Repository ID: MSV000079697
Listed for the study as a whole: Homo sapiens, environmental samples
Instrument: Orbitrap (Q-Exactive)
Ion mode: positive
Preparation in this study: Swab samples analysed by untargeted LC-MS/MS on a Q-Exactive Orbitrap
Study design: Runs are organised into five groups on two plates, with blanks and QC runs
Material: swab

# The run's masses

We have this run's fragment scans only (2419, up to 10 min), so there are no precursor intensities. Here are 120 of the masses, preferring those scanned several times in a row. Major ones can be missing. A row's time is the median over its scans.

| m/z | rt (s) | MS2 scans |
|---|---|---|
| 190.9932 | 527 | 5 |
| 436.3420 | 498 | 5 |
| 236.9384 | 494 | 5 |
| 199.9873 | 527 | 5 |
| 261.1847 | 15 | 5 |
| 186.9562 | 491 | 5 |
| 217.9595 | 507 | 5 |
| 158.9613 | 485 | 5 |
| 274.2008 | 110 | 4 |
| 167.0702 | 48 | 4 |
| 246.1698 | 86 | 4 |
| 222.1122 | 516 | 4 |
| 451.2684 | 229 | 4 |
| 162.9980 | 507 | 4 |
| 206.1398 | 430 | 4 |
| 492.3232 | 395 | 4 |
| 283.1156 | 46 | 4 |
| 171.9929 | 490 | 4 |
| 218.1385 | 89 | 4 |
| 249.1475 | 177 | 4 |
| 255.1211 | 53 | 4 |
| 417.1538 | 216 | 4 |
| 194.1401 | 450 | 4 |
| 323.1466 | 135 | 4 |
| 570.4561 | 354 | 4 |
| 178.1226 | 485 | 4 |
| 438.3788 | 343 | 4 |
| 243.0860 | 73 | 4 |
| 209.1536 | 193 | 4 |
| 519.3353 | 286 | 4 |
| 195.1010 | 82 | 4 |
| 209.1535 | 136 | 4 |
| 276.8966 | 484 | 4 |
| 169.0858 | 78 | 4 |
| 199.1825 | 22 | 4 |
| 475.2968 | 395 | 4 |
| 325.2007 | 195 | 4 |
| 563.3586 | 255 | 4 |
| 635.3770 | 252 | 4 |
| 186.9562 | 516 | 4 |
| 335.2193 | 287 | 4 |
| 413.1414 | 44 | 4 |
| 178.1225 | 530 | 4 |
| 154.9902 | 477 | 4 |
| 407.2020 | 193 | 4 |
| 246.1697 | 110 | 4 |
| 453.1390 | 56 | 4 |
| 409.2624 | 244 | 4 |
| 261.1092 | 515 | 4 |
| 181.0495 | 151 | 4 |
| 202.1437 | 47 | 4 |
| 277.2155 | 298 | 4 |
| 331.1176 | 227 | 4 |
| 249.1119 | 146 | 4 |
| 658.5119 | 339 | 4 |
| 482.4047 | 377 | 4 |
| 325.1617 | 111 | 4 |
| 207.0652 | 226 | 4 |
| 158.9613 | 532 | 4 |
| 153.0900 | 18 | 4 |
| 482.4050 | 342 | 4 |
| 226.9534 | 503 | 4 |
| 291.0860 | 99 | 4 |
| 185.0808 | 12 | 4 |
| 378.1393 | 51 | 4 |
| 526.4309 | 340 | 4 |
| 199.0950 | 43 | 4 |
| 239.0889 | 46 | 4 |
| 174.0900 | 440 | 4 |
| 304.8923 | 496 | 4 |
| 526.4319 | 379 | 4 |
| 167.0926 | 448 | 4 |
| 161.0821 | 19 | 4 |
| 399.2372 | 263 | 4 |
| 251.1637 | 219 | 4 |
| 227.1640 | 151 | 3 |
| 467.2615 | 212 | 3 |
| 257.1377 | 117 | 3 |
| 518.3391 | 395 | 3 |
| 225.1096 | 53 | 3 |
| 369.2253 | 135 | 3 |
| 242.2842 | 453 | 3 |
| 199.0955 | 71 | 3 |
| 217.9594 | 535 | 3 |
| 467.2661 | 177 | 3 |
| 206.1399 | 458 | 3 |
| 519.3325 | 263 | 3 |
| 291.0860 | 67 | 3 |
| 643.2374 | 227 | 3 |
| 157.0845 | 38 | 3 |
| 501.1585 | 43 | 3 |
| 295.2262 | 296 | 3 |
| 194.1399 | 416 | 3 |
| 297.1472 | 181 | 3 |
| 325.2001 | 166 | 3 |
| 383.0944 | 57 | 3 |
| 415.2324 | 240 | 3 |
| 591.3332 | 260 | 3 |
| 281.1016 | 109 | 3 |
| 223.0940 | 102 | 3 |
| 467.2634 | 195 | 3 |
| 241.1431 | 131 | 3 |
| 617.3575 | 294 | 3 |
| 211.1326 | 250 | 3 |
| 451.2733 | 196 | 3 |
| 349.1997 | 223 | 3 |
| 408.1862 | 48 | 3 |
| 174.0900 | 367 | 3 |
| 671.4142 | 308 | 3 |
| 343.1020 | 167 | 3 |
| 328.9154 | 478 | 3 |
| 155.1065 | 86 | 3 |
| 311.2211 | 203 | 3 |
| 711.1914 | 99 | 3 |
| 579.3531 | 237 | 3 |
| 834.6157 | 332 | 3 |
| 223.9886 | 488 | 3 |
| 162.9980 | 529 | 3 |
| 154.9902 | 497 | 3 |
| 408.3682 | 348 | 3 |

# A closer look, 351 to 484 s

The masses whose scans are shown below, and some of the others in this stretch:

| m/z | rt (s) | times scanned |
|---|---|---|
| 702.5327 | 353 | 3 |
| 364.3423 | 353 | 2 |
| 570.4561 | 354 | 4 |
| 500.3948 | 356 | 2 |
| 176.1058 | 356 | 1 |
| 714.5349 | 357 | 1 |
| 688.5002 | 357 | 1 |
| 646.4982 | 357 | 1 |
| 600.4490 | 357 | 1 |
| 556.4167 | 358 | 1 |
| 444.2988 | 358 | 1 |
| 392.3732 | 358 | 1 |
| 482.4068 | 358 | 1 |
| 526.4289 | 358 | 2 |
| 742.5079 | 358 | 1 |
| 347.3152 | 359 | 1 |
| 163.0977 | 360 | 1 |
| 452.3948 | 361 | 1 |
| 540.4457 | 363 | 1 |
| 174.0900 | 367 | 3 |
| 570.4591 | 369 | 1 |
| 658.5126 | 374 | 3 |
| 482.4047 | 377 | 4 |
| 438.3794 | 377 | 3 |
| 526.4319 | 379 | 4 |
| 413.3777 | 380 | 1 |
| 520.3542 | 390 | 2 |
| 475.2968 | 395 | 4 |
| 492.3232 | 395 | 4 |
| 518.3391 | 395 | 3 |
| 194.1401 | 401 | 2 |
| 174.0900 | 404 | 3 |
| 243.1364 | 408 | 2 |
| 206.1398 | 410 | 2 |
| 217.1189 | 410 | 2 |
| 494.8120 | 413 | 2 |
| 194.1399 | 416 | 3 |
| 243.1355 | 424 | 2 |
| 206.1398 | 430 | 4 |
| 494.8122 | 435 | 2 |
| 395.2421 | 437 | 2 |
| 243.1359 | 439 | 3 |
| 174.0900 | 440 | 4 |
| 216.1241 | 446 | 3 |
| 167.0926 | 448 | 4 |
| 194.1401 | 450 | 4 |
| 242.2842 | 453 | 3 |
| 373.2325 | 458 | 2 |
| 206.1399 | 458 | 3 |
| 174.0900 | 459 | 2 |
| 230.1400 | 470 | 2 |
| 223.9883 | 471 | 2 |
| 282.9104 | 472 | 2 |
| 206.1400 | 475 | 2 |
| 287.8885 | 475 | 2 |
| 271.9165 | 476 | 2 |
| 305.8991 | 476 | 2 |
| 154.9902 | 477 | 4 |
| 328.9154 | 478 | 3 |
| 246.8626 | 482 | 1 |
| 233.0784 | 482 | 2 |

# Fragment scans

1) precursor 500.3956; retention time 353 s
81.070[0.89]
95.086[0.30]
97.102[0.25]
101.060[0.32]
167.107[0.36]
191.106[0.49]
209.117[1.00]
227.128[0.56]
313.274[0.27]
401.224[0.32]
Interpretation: Ion C28H54NO6+, likely [M+NH4]+ of C28H50O6; structure open.
Assigned peaks:
  313.274 C19H37O3+
  227.128 C12H19O4+
  209.117 C12H17O3+
  191.106 C12H15O2+
  167.107 C10H15O2+
  101.060 C5H9O2+
  97.102 C7H13+
  95.086 C7H11+
  81.070 C6H9+

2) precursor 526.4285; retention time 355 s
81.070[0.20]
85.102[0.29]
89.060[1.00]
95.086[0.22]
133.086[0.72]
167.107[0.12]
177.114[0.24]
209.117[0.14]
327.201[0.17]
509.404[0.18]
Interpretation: Composition C27H60NO8+; not identified further. Class: Organooxygen compounds. A better scan would help confirm this.
Assigned peaks:
  509.404 C27H57O8+ (NH3 lost)
  327.201 C14H31O8+
  209.117 C12H17O3+
  167.107 C10H15O2+
  95.086 C7H11+
  85.102 C6H13+
  81.070 C6H9+

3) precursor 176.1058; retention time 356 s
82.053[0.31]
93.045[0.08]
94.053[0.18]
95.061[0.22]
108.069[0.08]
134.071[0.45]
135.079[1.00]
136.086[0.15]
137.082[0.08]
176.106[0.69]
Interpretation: Ion formula probably C11H14NO+. The call may need more than this one scan.

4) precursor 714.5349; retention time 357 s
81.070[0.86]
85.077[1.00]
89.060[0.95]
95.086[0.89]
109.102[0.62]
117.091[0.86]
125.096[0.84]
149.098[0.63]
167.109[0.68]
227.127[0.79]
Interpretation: Ion formula probably C36H76NO12+. Another ion of the same compound would help confirm this.
Assigned peaks:
  227.127 C12H19O4+
  117.091 C6H13O2+
  109.102 C8H13+
  95.086 C7H11+
  89.060 C4H9O2+
  81.070 C6H9+

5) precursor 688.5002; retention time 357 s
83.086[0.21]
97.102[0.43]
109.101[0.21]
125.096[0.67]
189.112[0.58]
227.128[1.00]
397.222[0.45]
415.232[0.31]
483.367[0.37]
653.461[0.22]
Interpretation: Ion formula probably C37H70NO10+.
Assigned peaks:
  653.461 C37H65O9+ (H2O + NH3 lost)
  483.367 C28H51O6+
  415.232 C21H35O8+
  227.128 C12H19O4+
  189.112 C9H17O4+
  109.101 C8H13+
  97.102 C7H13+
  83.086 C6H11+

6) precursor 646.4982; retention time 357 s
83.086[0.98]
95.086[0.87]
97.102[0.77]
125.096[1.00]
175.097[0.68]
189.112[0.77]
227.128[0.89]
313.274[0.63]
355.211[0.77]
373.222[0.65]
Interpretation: Small ions: 97.102 C7H13+, 95.086 C7H11+, 83.086 C6H11+. No confident formula. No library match.

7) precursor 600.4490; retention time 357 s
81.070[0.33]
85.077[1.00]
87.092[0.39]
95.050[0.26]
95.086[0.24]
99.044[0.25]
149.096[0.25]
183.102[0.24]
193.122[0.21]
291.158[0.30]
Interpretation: Ion C33H62NO8+, likely [M+NH4]+ of C33H58O8; structure open.
Assigned peaks:
  291.158 C17H23O4+
  193.122 C12H17O2+
  183.102 C10H15O3+
  99.044 C5H7O2+
  95.086 C7H11+
  95.050 C6H7O+
  81.070 C6H9+

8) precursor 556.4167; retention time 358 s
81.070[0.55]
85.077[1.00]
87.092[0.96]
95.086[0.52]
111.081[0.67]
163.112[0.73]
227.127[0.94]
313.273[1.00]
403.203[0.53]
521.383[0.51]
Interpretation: Ion C31H58NO7+, likely [M+NH4]+ of C31H54O7; structure open. Class: Glycerolipids. A better scan would help confirm this.
Assigned peaks:
  521.383 C31H53O6+ (H2O + NH3 lost)
  313.273 C19H37O3+
  227.127 C12H19O4+
  163.112 C11H15O+
  111.081 C7H11O+
  95.086 C7H11+
  81.070 C6H9+

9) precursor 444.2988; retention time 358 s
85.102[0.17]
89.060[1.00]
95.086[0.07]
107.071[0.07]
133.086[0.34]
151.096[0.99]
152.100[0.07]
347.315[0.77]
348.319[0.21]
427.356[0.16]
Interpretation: Likely 2-[2-(2-tetradecoxyethoxy)ethoxy]ethyl hydrogen sulfate, CCCCCCCCCCCCCCOCCOCCOCCOS(=O)(=O)O or a close isomer (C20H42O7S, [M+NH4]+). Class: Organic sulfuric acids and derivatives.
Assigned peaks:
  347.315 C20H43O4+ (H3NO3S lost)
  151.096 C6H15O4+
  107.071 C4H11O3+
  95.086 C7H11+
  89.060 C4H9O2+
  85.102 C6H13+

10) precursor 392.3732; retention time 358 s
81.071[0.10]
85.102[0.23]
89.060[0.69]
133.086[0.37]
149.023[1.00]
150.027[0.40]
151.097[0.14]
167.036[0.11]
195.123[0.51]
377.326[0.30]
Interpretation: Ion formula probably C22H50NO4+.

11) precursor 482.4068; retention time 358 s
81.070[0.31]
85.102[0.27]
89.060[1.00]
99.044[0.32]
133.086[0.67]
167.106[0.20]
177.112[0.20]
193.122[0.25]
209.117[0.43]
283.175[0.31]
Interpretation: Ion C25H56NO7+, likely [M+NH4]+ of C25H52O7; structure open. A better scan would help confirm this.
Assigned peaks:
  283.175 C12H27O7+
  209.117 C12H17O3+
  193.122 C12H17O2+
  167.106 C10H15O2+
  99.044 C5H7O2+
  85.102 C6H13+
  81.070 C6H9+
Candidates for C25H52O7 [M+NH4]+, with the chance of each:
  CCCCCCCCCCCCCOCCOCCOCCOCCOCCOCCO, p=28%
  CC(C)CCCCCCCCCCOCCOCCOCCOCCOCCOCCO, p=9%
  none of these, p=63%

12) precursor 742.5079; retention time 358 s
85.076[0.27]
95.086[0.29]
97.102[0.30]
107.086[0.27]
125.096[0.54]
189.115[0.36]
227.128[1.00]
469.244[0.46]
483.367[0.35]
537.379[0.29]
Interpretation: Small ions: 107.086 C8H11+, 97.102 C7H13+, 95.086 C7H11+, 85.076 C4H9N2+. No confident formula. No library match.

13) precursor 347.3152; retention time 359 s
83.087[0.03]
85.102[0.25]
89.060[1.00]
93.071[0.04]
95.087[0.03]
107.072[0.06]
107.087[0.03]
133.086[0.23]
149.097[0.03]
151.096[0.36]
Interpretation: Likely 2-[2-(2-tetradecoxyethoxy)ethoxy]ethanol, CCCCCCCCCCCCCCOCCOCCOCCO or a close isomer (C20H42O4, [M+H]+). Class: Organooxygen compounds.
Assigned peaks:
  151.096 C6H15O4+
  85.102 C6H13+

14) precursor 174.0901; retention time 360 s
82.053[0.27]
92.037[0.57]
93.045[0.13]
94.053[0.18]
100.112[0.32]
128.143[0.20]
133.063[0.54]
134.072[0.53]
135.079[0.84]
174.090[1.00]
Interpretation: No confident formula. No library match.

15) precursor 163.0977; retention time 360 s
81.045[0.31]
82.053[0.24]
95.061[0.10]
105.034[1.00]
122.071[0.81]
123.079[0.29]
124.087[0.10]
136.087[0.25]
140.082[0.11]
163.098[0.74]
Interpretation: Composition C8H11N4+; not identified further.
Assigned peaks:
  163.098 C8H11N4+ precursor
  136.087 C7H10N3+ (HCN lost)
  124.087 C6H10N3+ (C2HN lost)
  122.071 C6H8N3+ (C2H3N lost)
  95.061 C5H7N2+ (C3H4N2 lost)
  81.045 C4H5N2+ (C4H6N2 lost)

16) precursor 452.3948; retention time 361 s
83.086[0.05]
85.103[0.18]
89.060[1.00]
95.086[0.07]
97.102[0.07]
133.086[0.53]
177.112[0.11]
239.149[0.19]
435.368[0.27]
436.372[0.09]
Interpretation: [M+NH4]+ of C24H50O6; a weak lead is CCCCCCCCCCCCCCOCCOCCOCCOCCOCCO or something close to it.
Assigned peaks:
  435.368 C24H51O6+ (NH3 lost)
  239.149 C10H23O6+
  97.102 C7H13+
  95.086 C7H11+
  83.086 C6H11+

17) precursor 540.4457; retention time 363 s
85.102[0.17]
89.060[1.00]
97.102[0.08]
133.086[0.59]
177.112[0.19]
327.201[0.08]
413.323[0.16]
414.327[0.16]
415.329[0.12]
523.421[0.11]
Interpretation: Ion C28H62NO8+, likely [M+NH4]+ of C28H58O8; structure open. Class: Organooxygen compounds.
Assigned peaks:
  523.421 C28H59O8+ (NH3 lost)
  327.201 C14H31O8+
  97.102 C7H13+
  85.102 C6H13+
Candidates for C28H58O8 [M+NH4]+, with the chance of each:
  CCCCCCCCCCCCCCOCCOCCOCCOCCOCCOCCOCCO, p=52%
  none of these, p=48%

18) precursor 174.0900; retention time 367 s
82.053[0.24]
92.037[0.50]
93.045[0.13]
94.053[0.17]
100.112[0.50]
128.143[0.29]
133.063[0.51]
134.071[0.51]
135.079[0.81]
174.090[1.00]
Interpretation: No confident formula. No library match.

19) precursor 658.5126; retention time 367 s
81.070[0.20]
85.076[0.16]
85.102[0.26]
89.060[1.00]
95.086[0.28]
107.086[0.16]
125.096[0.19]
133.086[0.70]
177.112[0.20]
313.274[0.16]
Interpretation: [M+NH4]+ of C33H68O11; a weak lead is C13-Alcohol-10-ethoxylate, CCCCCCCCCCCCCOCCOCCOCCOCCOCCOCCOCCOCCOCCOCCO or something close to it. A better scan would help confirm this.
Assigned peaks:
  313.274 C19H37O3+
  177.112 C8H17O4+
  107.086 C8H11+
  95.086 C7H11+
  89.060 C4H9O2+
  85.102 C6H13+
  81.070 C6H9+
Candidates for C33H68O11 [M+NH4]+, with the chance of each:
  C13-Alcohol-10-ethoxylate, CCCCCCCCCCCCCOCCOCCOCCOCCOCCOCCOCCOCCOCCOCCO, p=29%
  CC(C)CCCCCCCCCCOCCOCCOCCOCCOCCOCCOCCOCCOCCOCCO, p=3%
  none of these, p=68%

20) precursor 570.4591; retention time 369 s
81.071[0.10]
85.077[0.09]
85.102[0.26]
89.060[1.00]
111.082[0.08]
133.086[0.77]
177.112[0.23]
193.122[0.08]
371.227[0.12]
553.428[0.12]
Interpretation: Ion C29H64NO9+, likely [M+NH4]+ of C29H60O9; structure open. A better scan would help confirm this.
Assigned peaks:
  371.227 C16H35O9+
  193.122 C12H17O2+
  177.112 C8H17O4+
  89.060 C4H9O2+
  85.102 C6H13+
Candidates for C29H60O9 [M+NH4]+, with the chance of each:
  CCCCCCCCCCCC(C)OCCOCCOCCOCCOCCOCCOCCOCCO, p=19%
  CCCCCCCCCCCCCOCCOCCOCCOCCOCCOCCOCCOCCO, p=10%
  CCCCCCCCCCC(CC)OCCOCCOCCOCCOCCOCCOCCOCCO (in silico), p=3%
  none of these, p=68%

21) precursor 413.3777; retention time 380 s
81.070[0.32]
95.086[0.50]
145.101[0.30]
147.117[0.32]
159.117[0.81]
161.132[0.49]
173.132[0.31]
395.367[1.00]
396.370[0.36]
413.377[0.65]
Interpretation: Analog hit: 7alpha-Hydroxycholesterol | CC(C)CCCC(C)C1CCC2C3C(O)C=C4CC(O)CCC4(C)C3CCC12C | [M+H-H2O]+ | delta +28.0313 | +C2H4. That gives C29H49O+.
Assigned peaks:
  413.377 C29H49O+ precursor
  395.367 C29H47+ (H2O lost)
  173.132 C13H17+
  161.132 C12H17+
  159.117 C12H15+
  147.117 C11H15+
  145.101 C11H13+
  95.086 C7H11+
  81.070 C6H9+

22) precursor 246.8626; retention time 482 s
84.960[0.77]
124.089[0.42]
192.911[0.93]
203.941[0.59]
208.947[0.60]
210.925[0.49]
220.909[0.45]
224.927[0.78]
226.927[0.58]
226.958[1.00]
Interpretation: Likely inorganic or metal-containing ion.

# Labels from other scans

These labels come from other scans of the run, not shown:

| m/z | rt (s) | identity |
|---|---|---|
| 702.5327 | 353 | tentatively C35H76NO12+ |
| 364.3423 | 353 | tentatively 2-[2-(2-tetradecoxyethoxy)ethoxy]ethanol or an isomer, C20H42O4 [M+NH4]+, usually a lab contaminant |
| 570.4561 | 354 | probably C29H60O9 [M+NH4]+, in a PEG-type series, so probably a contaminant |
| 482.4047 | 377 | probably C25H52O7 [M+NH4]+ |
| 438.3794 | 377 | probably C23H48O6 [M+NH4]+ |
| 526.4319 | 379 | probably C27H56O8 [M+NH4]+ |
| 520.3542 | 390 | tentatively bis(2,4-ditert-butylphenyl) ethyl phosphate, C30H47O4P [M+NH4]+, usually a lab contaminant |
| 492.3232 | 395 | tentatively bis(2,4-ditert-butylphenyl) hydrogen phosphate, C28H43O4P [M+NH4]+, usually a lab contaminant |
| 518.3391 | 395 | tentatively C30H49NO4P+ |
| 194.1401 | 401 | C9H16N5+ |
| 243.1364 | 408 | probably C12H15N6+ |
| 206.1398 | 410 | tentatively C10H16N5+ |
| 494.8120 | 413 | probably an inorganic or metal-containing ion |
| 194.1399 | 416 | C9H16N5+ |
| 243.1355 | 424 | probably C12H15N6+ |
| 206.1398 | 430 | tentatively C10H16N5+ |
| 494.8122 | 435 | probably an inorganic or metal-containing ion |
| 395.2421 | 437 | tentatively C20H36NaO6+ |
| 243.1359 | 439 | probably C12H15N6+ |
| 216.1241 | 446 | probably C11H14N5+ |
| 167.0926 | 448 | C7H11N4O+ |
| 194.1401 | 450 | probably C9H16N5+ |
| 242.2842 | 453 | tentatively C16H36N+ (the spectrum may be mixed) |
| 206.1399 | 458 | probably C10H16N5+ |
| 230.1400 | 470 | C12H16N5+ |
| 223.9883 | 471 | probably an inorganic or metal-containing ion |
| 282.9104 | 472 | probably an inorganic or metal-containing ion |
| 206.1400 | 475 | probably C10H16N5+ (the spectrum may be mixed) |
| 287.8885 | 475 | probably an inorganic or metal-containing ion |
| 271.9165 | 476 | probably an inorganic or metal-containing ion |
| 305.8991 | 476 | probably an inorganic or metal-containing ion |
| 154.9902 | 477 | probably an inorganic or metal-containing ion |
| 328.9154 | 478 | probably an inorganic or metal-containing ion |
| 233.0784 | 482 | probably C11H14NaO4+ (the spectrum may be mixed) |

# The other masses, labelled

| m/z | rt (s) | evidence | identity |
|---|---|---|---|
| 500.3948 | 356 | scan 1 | probably C28H50O6 [M+NH4]+ |
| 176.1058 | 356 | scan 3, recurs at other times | tentatively C11H14NO+ (perhaps background, or a peak's tail) |
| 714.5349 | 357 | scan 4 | tentatively C36H76NO12+ |
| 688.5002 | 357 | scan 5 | tentatively C37H70NO10+ |
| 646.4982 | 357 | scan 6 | unlabelled |
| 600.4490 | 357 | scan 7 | probably C33H58O8 [M+NH4]+ |
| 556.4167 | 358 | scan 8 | probably C31H54O7 [M+NH4]+ |
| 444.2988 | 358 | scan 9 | likely 2-[2-(2-tetradecoxyethoxy)ethoxy]ethyl hydrogen sulfate or an isomer, C20H42O7S [M+NH4]+, usually a lab contaminant |
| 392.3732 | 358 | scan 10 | tentatively C22H50NO4+ |
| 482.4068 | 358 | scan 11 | probably C25H52O7 [M+NH4]+ |
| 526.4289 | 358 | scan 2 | probably C27H60NO8+, in a PEG-type series, so probably a contaminant |
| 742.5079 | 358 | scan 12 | unlabelled |
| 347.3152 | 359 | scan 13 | likely 2-[2-(2-tetradecoxyethoxy)ethoxy]ethanol or an isomer, C20H42O4 [M+H]+, usually a lab contaminant |
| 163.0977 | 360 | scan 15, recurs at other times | C8H11N4+ (perhaps background, or a peak's tail) |
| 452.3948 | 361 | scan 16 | tentatively CCCCCCCCCCCCCCOCCOCCOCCOCCOCCO or an isomer, C24H50O6 [M+NH4]+, usually a lab contaminant |
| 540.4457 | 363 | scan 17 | probably C28H58O8 [M+NH4]+, in a PEG-type series, so probably a contaminant |
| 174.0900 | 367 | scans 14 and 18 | unlabelled |
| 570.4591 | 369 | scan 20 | probably C29H60O9 [M+NH4]+ |
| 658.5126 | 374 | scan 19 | tentatively C13-Alcohol-10-ethoxylate or an isomer, C33H68O11 [M+NH4]+, usually a lab contaminant |
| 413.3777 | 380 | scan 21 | C29H49O+ |
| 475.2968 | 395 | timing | probably [M+H]+ of the molecule that gives 492.3232 (C28H43O4P), usually a lab contaminant |
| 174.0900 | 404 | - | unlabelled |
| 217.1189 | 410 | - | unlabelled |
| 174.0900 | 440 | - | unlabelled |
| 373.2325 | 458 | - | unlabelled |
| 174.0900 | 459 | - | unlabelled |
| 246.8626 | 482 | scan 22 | probably an inorganic or metal-containing ion |

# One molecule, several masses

- At 395 s, 2 masses probably come from one molecule, tentatively bis(2,4-ditert-butylphenyl) hydrogen phosphate (C28H43O4P), usually a lab contaminant: 492.3232 [M+NH4]+ and 475.2968 [M+H]+.